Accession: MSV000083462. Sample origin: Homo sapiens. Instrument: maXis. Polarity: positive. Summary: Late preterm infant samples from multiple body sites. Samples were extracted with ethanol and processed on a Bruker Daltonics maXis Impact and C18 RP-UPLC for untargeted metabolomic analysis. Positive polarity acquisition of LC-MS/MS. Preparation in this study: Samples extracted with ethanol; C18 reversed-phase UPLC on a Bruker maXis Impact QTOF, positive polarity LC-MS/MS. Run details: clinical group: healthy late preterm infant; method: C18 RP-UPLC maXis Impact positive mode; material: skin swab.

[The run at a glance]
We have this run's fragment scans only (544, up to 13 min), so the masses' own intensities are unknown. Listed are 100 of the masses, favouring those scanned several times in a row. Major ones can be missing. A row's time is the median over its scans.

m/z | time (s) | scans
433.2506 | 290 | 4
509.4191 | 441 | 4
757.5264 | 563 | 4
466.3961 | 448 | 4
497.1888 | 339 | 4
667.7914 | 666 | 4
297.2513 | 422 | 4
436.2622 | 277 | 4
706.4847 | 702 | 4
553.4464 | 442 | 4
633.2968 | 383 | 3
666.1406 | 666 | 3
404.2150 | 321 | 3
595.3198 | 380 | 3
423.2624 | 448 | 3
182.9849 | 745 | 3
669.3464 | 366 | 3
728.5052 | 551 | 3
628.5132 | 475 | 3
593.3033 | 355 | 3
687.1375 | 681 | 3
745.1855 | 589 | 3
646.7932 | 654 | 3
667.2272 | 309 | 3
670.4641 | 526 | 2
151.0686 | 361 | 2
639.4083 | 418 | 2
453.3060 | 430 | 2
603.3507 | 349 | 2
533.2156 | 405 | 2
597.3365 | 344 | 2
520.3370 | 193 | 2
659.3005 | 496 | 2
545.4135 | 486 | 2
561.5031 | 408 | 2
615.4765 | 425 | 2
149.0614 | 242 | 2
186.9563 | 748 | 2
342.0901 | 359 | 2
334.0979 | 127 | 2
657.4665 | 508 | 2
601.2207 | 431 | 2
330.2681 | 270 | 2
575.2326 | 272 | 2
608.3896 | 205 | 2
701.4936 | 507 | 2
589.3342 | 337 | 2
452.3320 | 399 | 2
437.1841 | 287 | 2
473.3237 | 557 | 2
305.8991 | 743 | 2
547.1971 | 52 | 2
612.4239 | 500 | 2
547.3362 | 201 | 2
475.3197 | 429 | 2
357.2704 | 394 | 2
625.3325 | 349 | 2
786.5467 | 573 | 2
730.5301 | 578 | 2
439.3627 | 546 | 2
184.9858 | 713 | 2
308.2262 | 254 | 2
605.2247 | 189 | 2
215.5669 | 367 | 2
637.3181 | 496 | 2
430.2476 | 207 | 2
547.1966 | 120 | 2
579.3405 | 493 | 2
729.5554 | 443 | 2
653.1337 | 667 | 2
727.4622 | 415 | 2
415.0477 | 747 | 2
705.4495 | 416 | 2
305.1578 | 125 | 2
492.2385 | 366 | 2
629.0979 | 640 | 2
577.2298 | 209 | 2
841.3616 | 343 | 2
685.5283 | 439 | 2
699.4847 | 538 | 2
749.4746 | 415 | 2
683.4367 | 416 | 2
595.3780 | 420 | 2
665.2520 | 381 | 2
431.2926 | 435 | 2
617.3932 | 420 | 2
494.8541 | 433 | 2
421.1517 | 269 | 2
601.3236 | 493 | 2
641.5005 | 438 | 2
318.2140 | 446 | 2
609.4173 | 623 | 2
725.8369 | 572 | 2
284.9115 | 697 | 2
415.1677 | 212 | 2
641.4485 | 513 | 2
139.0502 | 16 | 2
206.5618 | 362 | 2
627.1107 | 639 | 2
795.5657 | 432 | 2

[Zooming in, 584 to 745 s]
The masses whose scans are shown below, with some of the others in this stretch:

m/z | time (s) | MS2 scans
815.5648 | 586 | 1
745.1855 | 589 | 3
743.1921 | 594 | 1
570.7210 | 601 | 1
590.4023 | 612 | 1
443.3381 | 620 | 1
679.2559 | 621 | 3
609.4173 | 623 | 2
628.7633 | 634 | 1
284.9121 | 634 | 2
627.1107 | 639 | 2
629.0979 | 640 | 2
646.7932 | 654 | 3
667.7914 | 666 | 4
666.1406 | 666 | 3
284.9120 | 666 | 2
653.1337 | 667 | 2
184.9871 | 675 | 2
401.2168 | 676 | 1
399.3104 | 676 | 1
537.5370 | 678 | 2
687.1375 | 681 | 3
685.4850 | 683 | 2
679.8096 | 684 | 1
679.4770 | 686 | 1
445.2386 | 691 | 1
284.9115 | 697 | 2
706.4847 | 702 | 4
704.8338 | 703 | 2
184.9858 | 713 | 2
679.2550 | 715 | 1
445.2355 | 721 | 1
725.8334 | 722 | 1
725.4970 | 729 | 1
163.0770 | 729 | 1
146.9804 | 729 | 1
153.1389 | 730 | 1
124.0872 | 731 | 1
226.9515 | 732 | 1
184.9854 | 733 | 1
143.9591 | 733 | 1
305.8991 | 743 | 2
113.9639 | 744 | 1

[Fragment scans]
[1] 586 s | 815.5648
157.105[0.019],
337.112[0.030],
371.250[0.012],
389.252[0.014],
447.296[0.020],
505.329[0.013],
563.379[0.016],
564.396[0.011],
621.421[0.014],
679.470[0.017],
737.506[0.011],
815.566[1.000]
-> Ion formula probably C46H81NaO8P+. Another ion of the same compound would help confirm this. Confidence 0.58.

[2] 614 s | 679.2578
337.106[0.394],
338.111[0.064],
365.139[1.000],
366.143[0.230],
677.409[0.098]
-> Formula candidates: C33H43O15+, score 0.31; C31H44NaO15+, score 0.13.

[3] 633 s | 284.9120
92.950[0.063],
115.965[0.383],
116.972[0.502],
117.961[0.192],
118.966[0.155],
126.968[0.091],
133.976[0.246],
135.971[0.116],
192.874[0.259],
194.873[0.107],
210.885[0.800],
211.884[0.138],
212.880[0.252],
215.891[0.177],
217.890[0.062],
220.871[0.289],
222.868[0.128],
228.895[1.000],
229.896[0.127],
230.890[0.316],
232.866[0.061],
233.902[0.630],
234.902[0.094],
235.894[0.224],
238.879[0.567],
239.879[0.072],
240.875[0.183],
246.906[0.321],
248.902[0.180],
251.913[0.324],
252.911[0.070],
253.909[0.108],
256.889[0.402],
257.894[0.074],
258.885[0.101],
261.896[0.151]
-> Reads as inorganic or metal-containing ion. Confidence 0.80.

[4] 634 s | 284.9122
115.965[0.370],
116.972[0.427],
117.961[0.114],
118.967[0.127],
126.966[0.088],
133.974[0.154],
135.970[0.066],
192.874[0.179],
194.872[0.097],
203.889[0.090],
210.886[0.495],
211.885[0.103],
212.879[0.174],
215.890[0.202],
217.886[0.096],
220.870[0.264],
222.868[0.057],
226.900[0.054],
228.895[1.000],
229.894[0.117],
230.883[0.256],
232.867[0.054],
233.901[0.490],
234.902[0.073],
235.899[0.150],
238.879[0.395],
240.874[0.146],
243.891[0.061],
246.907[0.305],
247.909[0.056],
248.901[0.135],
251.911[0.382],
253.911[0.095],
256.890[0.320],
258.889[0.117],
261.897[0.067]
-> Reads as inorganic or metal-containing ion. Confidence 0.80.

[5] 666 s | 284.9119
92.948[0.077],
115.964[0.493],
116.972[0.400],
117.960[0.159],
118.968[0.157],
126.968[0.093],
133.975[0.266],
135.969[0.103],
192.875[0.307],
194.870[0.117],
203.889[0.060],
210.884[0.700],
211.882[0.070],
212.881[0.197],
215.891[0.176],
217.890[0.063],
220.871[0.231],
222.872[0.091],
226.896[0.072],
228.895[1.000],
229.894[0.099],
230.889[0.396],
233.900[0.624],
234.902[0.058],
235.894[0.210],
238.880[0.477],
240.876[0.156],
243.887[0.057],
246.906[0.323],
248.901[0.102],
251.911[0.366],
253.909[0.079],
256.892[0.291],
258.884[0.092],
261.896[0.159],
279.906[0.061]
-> Reads as inorganic or metal-containing ion. Confidence 0.80.

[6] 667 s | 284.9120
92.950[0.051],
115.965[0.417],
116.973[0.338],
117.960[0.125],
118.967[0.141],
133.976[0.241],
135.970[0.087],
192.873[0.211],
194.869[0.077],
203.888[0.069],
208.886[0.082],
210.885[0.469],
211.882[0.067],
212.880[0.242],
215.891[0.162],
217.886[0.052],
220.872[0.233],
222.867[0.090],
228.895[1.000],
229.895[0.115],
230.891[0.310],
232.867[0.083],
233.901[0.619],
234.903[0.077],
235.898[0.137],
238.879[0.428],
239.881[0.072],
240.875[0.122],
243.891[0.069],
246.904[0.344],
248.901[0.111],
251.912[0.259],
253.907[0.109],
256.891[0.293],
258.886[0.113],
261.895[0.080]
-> Reads as inorganic or metal-containing ion. Confidence 0.80.

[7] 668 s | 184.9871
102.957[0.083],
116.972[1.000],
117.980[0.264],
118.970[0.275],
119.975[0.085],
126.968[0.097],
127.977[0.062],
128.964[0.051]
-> Reads as inorganic or metal-containing ion. Confidence 0.80.

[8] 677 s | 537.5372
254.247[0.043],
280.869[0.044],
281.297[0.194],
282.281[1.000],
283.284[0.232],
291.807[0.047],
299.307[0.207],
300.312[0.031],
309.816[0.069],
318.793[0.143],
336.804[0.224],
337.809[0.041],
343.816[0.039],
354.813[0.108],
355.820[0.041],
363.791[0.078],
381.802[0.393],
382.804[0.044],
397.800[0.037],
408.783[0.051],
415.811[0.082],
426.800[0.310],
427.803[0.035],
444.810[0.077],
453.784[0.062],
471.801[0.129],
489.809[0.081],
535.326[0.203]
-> [M+H]+ of C34H68N2O2; a weak lead is N-[2-(hexadecanoylamino)ethyl]hexadecanamide, CCCCCCCCCCCCCCCC(=O)NCCNC(=O)CCCCCCCCCCCCCCC or something close to it. Some main peaks are unassigned, so the spectrum may be mixed.

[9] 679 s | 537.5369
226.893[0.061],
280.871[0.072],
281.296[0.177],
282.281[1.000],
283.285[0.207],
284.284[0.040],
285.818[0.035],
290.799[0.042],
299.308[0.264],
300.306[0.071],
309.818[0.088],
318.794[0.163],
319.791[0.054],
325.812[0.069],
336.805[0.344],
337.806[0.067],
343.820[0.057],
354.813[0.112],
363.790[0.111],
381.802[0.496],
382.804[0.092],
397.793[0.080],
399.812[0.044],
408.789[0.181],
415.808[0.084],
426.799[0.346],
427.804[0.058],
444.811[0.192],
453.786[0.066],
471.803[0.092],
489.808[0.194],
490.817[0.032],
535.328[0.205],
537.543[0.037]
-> [M+H]+ of C34H68N2O2; a weak lead is N-[2-(hexadecanoylamino)ethyl]hexadecanamide, CCCCCCCCCCCCCCCC(=O)NCCNC(=O)CCCCCCCCCCCCCCC or something close to it. Some main peaks are unassigned, so the spectrum may be mixed.

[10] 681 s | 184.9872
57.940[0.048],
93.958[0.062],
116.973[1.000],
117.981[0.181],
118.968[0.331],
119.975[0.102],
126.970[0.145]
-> Reads as inorganic or metal-containing ion. Confidence 0.80.

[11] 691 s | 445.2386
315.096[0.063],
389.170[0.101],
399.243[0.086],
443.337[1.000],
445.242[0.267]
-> Ion formula probably C20H39NaO7P+. Another ion of the same compound would help confirm this. Some main peaks are unassigned, so the spectrum may be mixed.

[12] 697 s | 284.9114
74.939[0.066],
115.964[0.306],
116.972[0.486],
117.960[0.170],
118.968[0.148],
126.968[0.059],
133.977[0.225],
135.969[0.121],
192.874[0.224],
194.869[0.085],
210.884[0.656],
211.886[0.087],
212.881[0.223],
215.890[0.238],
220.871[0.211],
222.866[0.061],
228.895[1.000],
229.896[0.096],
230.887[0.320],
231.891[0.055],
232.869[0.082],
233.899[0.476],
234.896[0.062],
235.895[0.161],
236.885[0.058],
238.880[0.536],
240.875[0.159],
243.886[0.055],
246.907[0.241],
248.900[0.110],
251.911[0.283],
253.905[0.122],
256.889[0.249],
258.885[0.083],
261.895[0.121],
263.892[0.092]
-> Reads as inorganic or metal-containing ion. Confidence 0.80.

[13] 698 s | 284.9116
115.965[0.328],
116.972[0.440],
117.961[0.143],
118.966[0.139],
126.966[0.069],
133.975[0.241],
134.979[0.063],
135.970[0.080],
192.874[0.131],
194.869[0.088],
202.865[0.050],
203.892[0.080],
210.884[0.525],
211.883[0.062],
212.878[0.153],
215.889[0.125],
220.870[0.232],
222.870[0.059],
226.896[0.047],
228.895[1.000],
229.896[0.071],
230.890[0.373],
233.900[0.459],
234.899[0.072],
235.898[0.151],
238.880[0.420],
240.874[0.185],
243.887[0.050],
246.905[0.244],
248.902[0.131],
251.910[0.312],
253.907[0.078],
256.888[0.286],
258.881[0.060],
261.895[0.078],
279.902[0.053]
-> Reads as inorganic or metal-containing ion. Confidence 0.80.

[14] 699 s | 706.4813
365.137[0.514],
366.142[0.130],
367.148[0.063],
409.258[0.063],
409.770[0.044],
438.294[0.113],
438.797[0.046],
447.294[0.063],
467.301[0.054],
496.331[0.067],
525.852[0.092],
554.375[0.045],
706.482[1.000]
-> Formula candidates: C40H69NO7P+, score 0.23.

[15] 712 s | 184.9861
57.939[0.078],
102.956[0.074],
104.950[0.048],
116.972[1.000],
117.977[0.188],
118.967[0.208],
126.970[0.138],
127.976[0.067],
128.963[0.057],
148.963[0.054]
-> Reads as inorganic or metal-containing ion. Confidence 0.80.

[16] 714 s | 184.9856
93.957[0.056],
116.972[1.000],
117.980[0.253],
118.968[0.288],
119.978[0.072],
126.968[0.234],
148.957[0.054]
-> Reads as inorganic or metal-containing ion. Confidence 0.80.

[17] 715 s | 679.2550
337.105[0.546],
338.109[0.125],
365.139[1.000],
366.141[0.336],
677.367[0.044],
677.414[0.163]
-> Formula candidates: C40H39O10+, score 0.08.

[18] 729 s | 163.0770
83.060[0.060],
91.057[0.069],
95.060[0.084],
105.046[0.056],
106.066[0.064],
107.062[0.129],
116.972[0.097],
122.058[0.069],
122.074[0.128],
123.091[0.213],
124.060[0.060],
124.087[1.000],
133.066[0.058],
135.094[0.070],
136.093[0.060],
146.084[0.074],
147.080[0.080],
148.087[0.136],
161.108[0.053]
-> Ion formula probably C10H11O2+. Some main peaks are unassigned, so the spectrum may be mixed.

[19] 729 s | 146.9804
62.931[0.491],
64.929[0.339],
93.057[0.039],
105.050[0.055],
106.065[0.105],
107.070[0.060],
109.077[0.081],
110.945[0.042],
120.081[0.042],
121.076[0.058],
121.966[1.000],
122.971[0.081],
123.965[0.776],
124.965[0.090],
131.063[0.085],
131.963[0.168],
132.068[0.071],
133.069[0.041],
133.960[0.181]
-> Reads as inorganic or metal-containing ion. Confidence 0.80.

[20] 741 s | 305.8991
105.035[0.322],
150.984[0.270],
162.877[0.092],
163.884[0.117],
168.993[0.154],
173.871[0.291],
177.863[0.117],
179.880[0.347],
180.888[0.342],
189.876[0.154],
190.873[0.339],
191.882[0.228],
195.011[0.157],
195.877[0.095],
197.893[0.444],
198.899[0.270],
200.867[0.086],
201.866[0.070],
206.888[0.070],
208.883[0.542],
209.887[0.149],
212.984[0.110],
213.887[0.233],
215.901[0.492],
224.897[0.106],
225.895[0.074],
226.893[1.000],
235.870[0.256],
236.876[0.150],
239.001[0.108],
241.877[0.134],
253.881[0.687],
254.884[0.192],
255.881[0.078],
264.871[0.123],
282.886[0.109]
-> Reads as inorganic or metal-containing ion. Confidence 0.80.

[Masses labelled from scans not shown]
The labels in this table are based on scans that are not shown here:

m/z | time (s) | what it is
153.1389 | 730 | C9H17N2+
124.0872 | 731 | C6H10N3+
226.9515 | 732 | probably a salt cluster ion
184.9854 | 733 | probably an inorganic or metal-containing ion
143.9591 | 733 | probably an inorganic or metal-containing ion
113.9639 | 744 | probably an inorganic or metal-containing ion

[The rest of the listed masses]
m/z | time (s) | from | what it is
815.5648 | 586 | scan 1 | tentatively C46H81NaO8P+
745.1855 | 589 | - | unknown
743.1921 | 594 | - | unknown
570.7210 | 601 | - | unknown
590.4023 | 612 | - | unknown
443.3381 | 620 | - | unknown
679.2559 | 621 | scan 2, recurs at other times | unknown (perhaps background, or a peak's tail)
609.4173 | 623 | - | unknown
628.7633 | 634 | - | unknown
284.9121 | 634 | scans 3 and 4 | probably an inorganic or metal-containing ion
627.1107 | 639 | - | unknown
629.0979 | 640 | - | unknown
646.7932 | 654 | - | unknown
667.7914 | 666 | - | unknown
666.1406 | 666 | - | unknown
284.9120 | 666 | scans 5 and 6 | probably an inorganic or metal-containing ion
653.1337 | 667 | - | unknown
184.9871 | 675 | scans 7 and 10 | probably an inorganic or metal-containing ion
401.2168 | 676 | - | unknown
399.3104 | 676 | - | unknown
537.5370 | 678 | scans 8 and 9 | tentatively N-[2-(hexadecanoylamino)ethyl]hexadecanamide or an isomer, C34H68N2O2 [M+H]+ (the spectrum may be mixed), usually a lab contaminant
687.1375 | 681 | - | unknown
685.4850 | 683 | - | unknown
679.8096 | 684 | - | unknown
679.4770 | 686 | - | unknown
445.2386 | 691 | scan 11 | tentatively C20H39NaO7P+ (the spectrum may be mixed)
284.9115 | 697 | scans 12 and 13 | probably an inorganic or metal-containing ion
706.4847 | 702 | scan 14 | unknown
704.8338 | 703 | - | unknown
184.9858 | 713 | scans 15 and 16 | probably an inorganic or metal-containing ion
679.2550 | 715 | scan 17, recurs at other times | unknown (perhaps background, or a peak's tail)
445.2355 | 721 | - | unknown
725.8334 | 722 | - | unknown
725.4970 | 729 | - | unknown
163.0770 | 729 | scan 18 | tentatively C10H11O2+ (the spectrum may be mixed)
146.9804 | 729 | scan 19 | probably an inorganic or metal-containing ion
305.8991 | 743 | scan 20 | probably an inorganic or metal-containing ion